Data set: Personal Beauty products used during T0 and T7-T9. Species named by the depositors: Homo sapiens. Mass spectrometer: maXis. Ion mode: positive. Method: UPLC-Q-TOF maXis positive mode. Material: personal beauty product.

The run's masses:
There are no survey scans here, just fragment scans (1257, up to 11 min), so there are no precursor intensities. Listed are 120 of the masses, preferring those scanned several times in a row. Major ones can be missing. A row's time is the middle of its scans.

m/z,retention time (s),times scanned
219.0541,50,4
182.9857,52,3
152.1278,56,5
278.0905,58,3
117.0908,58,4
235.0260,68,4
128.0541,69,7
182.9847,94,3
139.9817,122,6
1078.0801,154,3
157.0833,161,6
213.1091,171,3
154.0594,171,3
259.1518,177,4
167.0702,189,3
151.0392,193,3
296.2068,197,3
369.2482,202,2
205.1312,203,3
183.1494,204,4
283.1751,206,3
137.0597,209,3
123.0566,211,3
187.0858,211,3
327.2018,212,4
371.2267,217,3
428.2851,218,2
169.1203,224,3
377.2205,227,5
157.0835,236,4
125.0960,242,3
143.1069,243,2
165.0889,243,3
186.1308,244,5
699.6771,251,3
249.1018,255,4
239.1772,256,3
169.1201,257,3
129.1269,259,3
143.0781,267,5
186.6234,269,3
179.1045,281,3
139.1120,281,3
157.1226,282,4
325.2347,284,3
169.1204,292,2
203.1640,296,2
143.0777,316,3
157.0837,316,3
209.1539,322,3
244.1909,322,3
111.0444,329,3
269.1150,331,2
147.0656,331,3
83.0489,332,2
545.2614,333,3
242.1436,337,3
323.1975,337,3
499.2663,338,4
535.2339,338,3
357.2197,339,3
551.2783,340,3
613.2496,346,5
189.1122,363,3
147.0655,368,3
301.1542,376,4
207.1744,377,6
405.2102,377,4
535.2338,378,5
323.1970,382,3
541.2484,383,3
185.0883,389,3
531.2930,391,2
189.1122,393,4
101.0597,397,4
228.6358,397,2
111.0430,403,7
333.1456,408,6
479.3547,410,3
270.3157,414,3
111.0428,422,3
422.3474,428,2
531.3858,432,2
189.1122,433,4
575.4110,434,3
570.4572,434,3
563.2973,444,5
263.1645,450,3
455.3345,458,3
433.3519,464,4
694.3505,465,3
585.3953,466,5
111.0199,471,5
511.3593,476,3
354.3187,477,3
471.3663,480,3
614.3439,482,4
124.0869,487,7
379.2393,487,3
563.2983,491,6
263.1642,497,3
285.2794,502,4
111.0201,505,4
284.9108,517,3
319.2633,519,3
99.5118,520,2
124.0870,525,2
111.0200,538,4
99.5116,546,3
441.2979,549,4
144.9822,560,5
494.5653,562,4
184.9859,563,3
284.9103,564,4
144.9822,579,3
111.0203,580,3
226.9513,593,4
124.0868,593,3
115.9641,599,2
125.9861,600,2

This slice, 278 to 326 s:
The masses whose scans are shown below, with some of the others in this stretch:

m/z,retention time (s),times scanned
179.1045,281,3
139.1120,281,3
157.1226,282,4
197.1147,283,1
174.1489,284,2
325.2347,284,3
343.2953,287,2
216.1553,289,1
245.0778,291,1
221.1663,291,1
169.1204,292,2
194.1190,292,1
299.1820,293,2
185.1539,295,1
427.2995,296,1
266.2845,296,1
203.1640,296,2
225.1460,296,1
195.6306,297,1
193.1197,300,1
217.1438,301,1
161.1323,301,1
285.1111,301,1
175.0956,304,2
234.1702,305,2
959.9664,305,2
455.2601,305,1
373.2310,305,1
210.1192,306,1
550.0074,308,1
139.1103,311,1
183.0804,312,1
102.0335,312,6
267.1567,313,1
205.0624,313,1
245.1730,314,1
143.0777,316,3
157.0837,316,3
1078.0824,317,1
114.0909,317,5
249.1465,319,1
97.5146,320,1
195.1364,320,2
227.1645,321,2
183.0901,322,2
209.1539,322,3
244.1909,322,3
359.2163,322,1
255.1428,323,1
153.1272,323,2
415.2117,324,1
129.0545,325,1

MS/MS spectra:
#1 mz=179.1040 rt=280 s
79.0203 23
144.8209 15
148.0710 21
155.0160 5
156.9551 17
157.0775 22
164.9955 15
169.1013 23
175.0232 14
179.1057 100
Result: The ion is C9H16NaO2+. This ion alone may not settle the call. Some main peaks are unassigned, so the spectrum may be mixed.

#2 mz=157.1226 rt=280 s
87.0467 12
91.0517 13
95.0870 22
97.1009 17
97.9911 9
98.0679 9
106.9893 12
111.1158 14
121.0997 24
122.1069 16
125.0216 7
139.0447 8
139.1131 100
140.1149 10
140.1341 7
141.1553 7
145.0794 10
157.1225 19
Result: Ion C9H17O2+, likely [M+H]+ of C9H16O2; structure open. A better scan would help confirm this.
Peaks: 97.1009 = C7H13+ loss of C2H4O2; 111.1158 = C8H15+ loss of CH2O2; 121.0997 = C9H13+ loss of 2 H2O; 139.1131 = C9H15O+ loss of H2O; 157.1225 = C9H17O2+ (precursor)

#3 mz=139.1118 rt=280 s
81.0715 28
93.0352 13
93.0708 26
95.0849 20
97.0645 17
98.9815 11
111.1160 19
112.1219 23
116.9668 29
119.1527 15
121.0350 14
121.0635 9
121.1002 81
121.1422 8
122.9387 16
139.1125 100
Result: Appears at about the same time as scan 2, and together they fit one molecule, C9H16O2, as [M+H]+ there and [M+H-H2O]+ here. That would make the ion C9H15O+.
Peaks: 93.0708 = C7H9+ loss of C2H6O; 95.0849 = C7H11+ loss of C2H4O; 97.0645 = C6H9O+ loss of C3H6; 111.1160 = C8H15+ loss of CO; 121.1002 = C9H13+ loss of H2O; 139.1125 = C9H15O+ (precursor)

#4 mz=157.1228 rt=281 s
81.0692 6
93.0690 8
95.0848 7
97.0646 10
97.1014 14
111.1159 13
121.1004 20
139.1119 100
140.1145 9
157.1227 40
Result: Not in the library, but it fragments like gamma-Decalactone (CCCCCCC1CCC(=O)O1) offset by -14.0157 = -CH2. (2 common, 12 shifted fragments) So [M+H]+ of C9H16O2. Reads as one CH2 fewer (demethylated form or lower homolog). Treat the relationship as a lead only.
Peaks: 81.0692 = C6H9+ loss of C3H8O2; 93.0690 = C7H9+; 95.0848 = C7H11+ loss of C2H6O2; 97.0646 = C6H9O+ loss of C3H8O; 97.1014 = C7H13+ loss of C2H4O2; 111.1159 = C8H15+ loss of CH2O2; 121.1004 = C9H13+ loss of 2 H2O; 139.1119 = C9H15O+ loss of H2O; 157.1227 = C9H17O2+ (precursor)

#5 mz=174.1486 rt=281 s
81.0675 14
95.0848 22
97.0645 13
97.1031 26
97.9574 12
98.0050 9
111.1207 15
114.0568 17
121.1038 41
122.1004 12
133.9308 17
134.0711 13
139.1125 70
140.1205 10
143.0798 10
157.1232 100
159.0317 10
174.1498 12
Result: Appears at about the same time as scan 2, and the two masses fit one molecule, C9H16O2, as [M+H]+ there and [M+NH4]+ here. So this ion is probably C9H20NO2+.
Peaks: 95.0848 = C7H11+; 97.0645 = C6H9O+; 139.1125 = C9H15O+ loss of H2O + NH3; 157.1232 = C9H17O2+ loss of NH3; 174.1498 = C9H20NO2+ (precursor)

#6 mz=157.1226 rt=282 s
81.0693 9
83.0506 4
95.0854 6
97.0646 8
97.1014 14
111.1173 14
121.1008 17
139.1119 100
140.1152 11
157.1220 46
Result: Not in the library, but it fragments like delta-Decalactone (CCCCCC1CCCC(=O)O1) offset by -14.0157 = -CH2. (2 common, 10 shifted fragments) Formula C9H16O2, [M+H]+. Most simply one CH2 fewer (demethylated form or lower homolog), position undetermined. Treat the relationship as a lead only.
Peaks: 81.0693 = C6H9+ loss of C3H8O2; 95.0854 = C7H11+ loss of C2H6O2; 97.0646 = C6H9O+ loss of C3H8O; 97.1014 = C7H13+ loss of C2H4O2; 111.1173 = C8H15+ loss of CH2O2; 121.1008 = C9H13+ loss of 2 H2O; 139.1119 = C9H15O+ loss of H2O; 157.1220 = C9H17O2+ (precursor)

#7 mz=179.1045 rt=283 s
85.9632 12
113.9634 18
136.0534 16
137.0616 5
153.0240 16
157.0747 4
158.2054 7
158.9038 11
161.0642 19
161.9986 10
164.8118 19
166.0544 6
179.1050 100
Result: Comes out with scan 2, and together they fit one molecule, C9H16O2, as [M+H]+ there and [M+Na]+ here. That would make the ion C9H16NaO2+.

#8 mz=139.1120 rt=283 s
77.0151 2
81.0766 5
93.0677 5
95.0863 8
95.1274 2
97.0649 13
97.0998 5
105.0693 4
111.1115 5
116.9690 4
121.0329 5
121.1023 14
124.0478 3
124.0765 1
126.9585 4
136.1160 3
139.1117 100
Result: Appears at about the same time as scan 2, and the two masses fit one molecule, C9H16O2, as [M+H]+ there and [M+H-H2O]+ here. So this ion is probably C9H15O+.
Peaks: 95.0863 = C7H11+ loss of C2H4O; 97.0649 = C6H9O+ loss of C3H6; 97.0998 = C7H13+ loss of C2H2O; 105.0693 = C8H9+; 121.1023 = C9H13+ loss of H2O; 139.1117 = C9H15O+ (precursor)

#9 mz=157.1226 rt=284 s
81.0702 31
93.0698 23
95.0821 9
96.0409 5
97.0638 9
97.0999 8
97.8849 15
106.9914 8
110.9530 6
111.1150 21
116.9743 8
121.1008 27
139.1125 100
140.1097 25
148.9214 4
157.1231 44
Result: Ion C9H17O2+, likely [M+H]+ of C9H16O2; structure open.
Peaks: 81.0702 = C6H9+ loss of C3H8O2; 93.0698 = C7H9+; 97.0638 = C6H9O+ loss of C3H8O; 97.0999 = C7H13+ loss of C2H4O2; 121.1008 = C9H13+ loss of 2 H2O; 139.1125 = C9H15O+ loss of H2O; 157.1231 = C9H17O2+ (precursor)
Possible structures for C9H16O2 [M+H]+ (probability): Delta-nonalactone, CCCCC1CCCC(=O)O1, p=0.25; -Nonanolactone, CCCCCC1CCC(=O)O1, p=0.07; 3-Methyl-4-octanolide, CCCCC1OC(=O)CC1C, p=0.06; not listed, p=0.62

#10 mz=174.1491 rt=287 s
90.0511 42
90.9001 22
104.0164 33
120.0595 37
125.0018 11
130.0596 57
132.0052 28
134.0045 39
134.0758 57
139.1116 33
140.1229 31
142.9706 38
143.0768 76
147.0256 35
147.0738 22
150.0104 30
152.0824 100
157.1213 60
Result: Comes out with scan 2, and the two masses fit one molecule, C9H16O2, as [M+H]+ there and [M+NH4]+ here. That would make the ion C9H20NO2+.

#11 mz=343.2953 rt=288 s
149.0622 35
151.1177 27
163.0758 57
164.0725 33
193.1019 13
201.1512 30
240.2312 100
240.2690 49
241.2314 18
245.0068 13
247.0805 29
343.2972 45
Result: Ion formula probably C19H39N2O3+.
Peaks: 163.0758 = C10H11O2+; 240.2312 = C15H30NO+ loss of C4H9NO2; 240.2690 = C16H34N+ loss of C3H5NO3; 343.2972 = C19H39N2O3+ (precursor)

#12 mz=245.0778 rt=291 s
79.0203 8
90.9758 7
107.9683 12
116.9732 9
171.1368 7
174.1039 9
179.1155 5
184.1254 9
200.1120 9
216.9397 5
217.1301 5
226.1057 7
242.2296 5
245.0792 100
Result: The ion is C12H14NaO4+. This ion alone may not settle the call.

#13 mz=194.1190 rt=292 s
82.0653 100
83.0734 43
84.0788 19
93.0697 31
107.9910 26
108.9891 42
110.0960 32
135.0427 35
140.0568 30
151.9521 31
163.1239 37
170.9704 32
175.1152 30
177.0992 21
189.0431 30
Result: Low-mass fragments fit 93.0697 C7H9+, 82.0653 C5H8N+.

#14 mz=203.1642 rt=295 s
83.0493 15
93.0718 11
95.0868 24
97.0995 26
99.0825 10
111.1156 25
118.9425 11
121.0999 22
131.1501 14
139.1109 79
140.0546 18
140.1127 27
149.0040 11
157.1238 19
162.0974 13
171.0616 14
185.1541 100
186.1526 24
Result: Ion C11H23O3+, likely [M+H]+ of C11H22O3; structure open.
Peaks: 83.0493 = C5H7O+; 95.0868 = C7H11+; 111.1156 = C8H15+ loss of C3H8O3; 121.0999 = C9H13+; 139.1109 = C9H15O+; 185.1541 = C11H21O2+ loss of H2O
Possible structures for C11H22O3 [M+H]+ (probability): ethyl 3-hydroxy-3-methyloctanoate, CCCCCC(C)(O)CC(=O)OCC, p=0.06; 8-ethoxycarbonyloctanol, CCOC(=O)CCCCCCCCO, p=0.05; not listed, p=0.89

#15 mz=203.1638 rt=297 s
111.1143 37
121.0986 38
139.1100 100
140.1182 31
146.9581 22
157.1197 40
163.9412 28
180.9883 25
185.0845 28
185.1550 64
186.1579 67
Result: Ion formula probably C11H23O3+. Some main peaks are unassigned, so the spectrum may be mixed.

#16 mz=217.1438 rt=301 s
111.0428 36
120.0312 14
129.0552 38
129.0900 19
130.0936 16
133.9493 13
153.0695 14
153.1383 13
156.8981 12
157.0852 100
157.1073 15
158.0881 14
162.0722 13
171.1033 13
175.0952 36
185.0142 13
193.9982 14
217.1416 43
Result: Ion formula probably C11H21O4+.
Peaks: 111.0428 = C6H7O2+; 129.0552 = C6H9O3+ loss of C5H12O; 129.0900 = C7H13O2+ loss of C4H8O2; 157.0852 = C8H13O3+ loss of C3H8O; 175.0952 = C8H15O4+ loss of C3H6; 217.1416 = C11H21O4+ (precursor)

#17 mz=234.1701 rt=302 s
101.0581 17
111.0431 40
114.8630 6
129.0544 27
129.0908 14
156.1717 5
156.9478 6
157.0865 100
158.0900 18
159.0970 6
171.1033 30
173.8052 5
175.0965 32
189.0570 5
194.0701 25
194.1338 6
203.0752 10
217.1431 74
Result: The ion is C11H24NO4+.
Peaks: 111.0431 = C6H7O2+; 129.0908 = C7H13O2+ loss of C4H11NO2; 157.0865 = C8H13O3+; 175.0965 = C8H15O4+ loss of C3H9N; 217.1431 = C11H21O4+ loss of NH3

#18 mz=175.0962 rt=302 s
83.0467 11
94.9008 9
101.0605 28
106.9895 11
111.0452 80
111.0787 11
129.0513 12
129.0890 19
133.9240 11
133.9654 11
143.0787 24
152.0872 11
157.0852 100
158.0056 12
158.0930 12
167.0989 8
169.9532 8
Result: Ion C8H15O4+, likely [M+H]+ of C8H14O4; structure open.
Peaks: 101.0605 = C5H9O2+ loss of C3H6O2; 111.0452 = C6H7O2+; 157.0852 = C8H13O3+ loss of H2O
Possible structures for C8H14O4 [M+H]+ (probability): 6-ethoxy-6-oxohexanoic acid, CCOC(=O)CCCCC(=O)O, p=0.04; ethyl 4,5-dihydroxy-2-methylpent-2-enoate, CCOC(=O)C(C)=CC(O)CO, p=0.04; CCOC(=O)C1OC1(C)C(C)O, p=0.04; not listed, p=0.88

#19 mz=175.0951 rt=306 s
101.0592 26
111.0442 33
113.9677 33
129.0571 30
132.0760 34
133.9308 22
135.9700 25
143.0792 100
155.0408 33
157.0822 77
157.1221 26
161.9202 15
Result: The ion is C8H15O4+. A better scan would help confirm this. Some main peaks are unassigned, so the spectrum may be mixed.

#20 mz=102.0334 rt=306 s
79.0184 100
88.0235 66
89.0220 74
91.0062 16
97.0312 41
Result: Not annotated.

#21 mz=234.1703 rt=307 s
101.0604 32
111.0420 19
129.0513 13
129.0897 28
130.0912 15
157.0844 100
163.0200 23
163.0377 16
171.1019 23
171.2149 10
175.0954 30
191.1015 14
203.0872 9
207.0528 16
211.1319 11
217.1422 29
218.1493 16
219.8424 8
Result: Ion formula probably C11H24NO4+.
Peaks: 101.0604 = C5H9O2+ loss of C6H15NO2; 129.0897 = C7H13O2+ loss of C4H11NO2; 157.0844 = C8H13O3+; 171.1019 = C9H15O3+; 175.0954 = C8H15O4+ loss of C3H9N; 217.1422 = C11H21O4+ loss of NH3

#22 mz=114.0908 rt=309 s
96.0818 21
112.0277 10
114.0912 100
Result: Ion C6H12NO+, likely [M+H]+ of C6H11NO; structure open. A better scan would help confirm this.
Peaks: 96.0818 = C6H10N+ loss of H2O; 114.0912 = C6H12NO+ (precursor)

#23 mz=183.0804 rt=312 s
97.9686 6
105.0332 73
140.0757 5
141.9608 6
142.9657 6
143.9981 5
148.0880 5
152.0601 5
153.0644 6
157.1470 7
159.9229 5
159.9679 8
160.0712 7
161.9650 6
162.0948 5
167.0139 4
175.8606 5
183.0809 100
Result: Tentatively Benzophenone, O=C(c1ccccc1)c1ccccc1 (C13H10O, [M+H]+).
Peaks: 105.0332 = C7H5O+ loss of C6H6; 183.0809 = C13H11O+ (precursor)
Possible structures for C13H10O [M+H]+ (probability): Benzophenone, O=C(c1ccccc1)c1ccccc1, p=0.57; Atractylodin, CC=CC#CC#CC=Cc1ccco1, p=0.06; not listed, p=0.37

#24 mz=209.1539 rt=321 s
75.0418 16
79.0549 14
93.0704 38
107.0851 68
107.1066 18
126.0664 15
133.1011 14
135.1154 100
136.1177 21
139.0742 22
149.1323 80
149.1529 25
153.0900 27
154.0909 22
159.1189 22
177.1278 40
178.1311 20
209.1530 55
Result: The ion is C13H21O2+.
Peaks: 79.0549 = C6H7+ loss of C7H14O2; 93.0704 = C7H9+ loss of C6H12O2; 107.0851 = C8H11+ loss of C5H10O2; 133.1011 = C10H13+ loss of C3H8O2; 135.1154 = C10H15+ loss of C3H6O2; 139.0742 = C8H11O2+ loss of C5H10; 149.1323 = C11H17+ loss of C2H4O2; 153.0900 = C9H13O2+ loss of C4H8; 177.1278 = C12H17O+ loss of CH4O; 209.1530 = C13H21O2+ (precursor)
Possible structures (probability): Methyl dihydrojasmonate, CCCCCC1C(=O)CCC1CC(=O)OC as [M+H-H2O]+, p=0.25; COC(=O)CC1CC2CC1C1CCCC21 as [M+H]+, p=0.06; not listed, p=0.69

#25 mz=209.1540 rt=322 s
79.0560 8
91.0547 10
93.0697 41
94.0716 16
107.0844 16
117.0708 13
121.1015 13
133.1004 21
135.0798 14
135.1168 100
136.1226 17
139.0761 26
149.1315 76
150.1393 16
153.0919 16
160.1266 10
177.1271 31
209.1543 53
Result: The ion is C13H21O2+.
Peaks: 91.0547 = C7H7+ loss of C6H14O2; 93.0697 = C7H9+ loss of C6H12O2; 107.0844 = C8H11+ loss of C5H10O2; 121.1015 = C9H13+ loss of C4H8O2; 133.1004 = C10H13+ loss of C3H8O2; 135.0798 = C9H11O+ loss of C4H10O; 135.1168 = C10H15+ loss of C3H6O2; 139.0761 = C8H11O2+ loss of C5H10; 149.1315 = C11H17+ loss of C2H4O2; 153.0919 = C9H13O2+ loss of C4H8; 177.1271 = C12H17O+ loss of CH4O; 209.1543 = C13H21O2+ (precursor)

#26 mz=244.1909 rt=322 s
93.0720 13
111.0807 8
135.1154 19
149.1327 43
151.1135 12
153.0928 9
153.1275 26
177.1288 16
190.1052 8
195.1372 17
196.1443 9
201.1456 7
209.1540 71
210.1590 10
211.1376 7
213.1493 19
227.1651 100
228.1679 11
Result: [M+NH4]+ of C13H22O3, probably Methyl dihydrojasmonate, CCCCCC1C(=O)CCC1CC(=O)OC.
Peaks: 111.0807 = C7H11O+ loss of C6H15NO2; 135.1154 = C10H15+; 149.1327 = C11H17+; 153.1275 = C10H17O+ loss of C3H9NO2; 177.1288 = C12H17O+; 195.1372 = C12H19O2+; 209.1540 = C13H21O2+ loss of H2O + NH3; 213.1493 = C12H21O3+ loss of CH5N; 227.1651 = C13H23O3+ loss of NH3
Possible structures for C13H22O3 [M+NH4]+ (probability): Methyl dihydrojasmonate, CCCCCC1C(=O)CCC1CC(=O)OC, p=0.79; methyl 2-(3-oxo-4-pentylcyclopentyl)acetate, CCCCCC1CC(CC(=O)OC)CC1=O, p=0.04; not listed, p=0.17

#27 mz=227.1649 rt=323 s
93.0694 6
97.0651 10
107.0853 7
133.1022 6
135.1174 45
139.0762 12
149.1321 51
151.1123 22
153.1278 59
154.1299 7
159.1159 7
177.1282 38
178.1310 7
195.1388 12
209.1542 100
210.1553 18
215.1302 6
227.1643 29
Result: Comes out with scan 26, and the two masses fit one molecule, C13H22O3, as [M+NH4]+ there and [M+H]+ here. So this ion is probably C13H23O3+.
Peaks: 93.0694 = C7H9+ loss of C6H14O3; 97.0651 = C6H9O+ loss of C7H14O2; 107.0853 = C8H11+ loss of C5H12O3; 133.1022 = C10H13+; 135.1174 = C10H15+ loss of C3H8O3; 139.0762 = C8H11O2+ loss of C5H12O; 149.1321 = C11H17+ loss of C2H6O3; 151.1123 = C10H15O+ loss of C3H8O2; 153.1278 = C10H17O+ loss of C3H6O2; 159.1159 = C12H15+; 177.1282 = C12H17O+; 195.1388 = C12H19O2+ loss of CH4O; 209.1542 = C13H21O2+ loss of H2O; 227.1643 = C13H23O3+ (precursor)

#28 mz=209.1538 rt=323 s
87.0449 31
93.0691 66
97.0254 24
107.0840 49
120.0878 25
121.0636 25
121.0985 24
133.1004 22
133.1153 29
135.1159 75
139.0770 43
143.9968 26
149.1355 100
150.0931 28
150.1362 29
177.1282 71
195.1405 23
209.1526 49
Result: Ion C13H21O2+, likely [M+H]+ of C13H20O2; structure open. Some main peaks are unassigned, so the spectrum may be mixed.

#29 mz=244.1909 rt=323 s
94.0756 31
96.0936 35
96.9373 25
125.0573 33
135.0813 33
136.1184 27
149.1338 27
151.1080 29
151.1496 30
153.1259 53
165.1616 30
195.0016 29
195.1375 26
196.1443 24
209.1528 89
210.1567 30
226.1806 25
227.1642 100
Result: The ion is C13H26NO3+. Some main peaks are unassigned, so the spectrum may be mixed.

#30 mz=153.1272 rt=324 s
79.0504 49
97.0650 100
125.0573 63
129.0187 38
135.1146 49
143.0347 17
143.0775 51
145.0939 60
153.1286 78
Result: The ion is C10H17O+. Possibly formed in the source.

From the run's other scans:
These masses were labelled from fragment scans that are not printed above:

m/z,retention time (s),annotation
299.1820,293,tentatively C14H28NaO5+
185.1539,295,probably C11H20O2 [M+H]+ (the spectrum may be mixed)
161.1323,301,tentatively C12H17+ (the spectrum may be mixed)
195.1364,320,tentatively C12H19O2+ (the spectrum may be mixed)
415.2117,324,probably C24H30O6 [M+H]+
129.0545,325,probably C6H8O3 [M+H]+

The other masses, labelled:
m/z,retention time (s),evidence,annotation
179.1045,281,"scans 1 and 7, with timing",probably [M+Na]+ of the molecule that gives 157.1226 (C9H16O2)
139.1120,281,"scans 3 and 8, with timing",probably [M+H-H2O]+ of the molecule that gives 157.1226 (C9H16O2)
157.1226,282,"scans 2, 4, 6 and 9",probably C9H16O2 [M+H]+
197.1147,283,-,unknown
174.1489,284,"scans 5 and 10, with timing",probably [M+NH4]+ of the molecule that gives 157.1226 (C9H16O2)
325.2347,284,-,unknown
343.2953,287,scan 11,tentatively C19H39N2O3+
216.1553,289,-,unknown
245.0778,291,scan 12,probably C12H14NaO4+
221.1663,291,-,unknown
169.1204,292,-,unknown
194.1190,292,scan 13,unknown
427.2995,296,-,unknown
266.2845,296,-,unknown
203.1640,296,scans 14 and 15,probably C11H22O3 [M+H]+
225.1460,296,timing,probably [M+Na]+ of the molecule that gives 203.1640 (C11H22O3)
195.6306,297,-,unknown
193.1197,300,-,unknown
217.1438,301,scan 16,tentatively C11H21O4+
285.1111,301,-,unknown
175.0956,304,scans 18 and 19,probably C8H14O4 [M+H]+
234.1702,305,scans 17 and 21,C11H24NO4+
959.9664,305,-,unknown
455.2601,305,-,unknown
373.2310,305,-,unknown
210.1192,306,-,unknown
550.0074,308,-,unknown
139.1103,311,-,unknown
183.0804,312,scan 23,"tentatively Benzophenone, C13H10O [M+H]+, usually a lab contaminant"
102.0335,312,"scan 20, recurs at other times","unknown (perhaps background, or a peak's tail)"
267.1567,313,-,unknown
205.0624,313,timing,"probably [M+Na]+ of the molecule that gives 183.0804 (tentatively Benzophenone), usually a lab contaminant"
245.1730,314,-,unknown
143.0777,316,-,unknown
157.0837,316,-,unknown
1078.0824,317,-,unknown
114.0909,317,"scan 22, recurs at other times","probably C6H11NO [M+H]+ (perhaps background, or a peak's tail)"
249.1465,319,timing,probably [M+Na]+ of the molecule that gives 244.1909 (likely Methyl dihydrojasmonate)
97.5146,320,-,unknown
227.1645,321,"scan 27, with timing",probably [M+H]+ of the molecule that gives 244.1909 (likely Methyl dihydrojasmonate)
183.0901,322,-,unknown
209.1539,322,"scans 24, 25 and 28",probably C13H20O2 [M+H]+ (the spectrum may be mixed)
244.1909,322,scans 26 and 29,"likely Methyl dihydrojasmonate, C13H22O3 [M+NH4]+"
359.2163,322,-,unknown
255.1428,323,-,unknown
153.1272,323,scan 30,probably C10H17O+

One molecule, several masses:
- At 282 s, 4 masses probably come from one molecule, C9H16O2: 157.1226 [M+H]+, 179.1045 [M+Na]+, 174.1489 [M+NH4]+ and 139.1120 [M+H-H2O]+.
- At 296 s, 2 masses probably come from one molecule, C11H22O3: 203.1640 [M+H]+ and 225.1460 [M+Na]+.
- At 312 s, 2 masses probably come from one molecule, tentatively Benzophenone (C13H10O), usually a lab contaminant: 183.0804 [M+H]+ and 205.0624 [M+Na]+.
- At 322 s, 3 masses probably come from one molecule, likely Methyl dihydrojasmonate (C13H22O3): 244.1909 [M+NH4]+, 227.1645 [M+H]+ and 249.1465 [M+Na]+.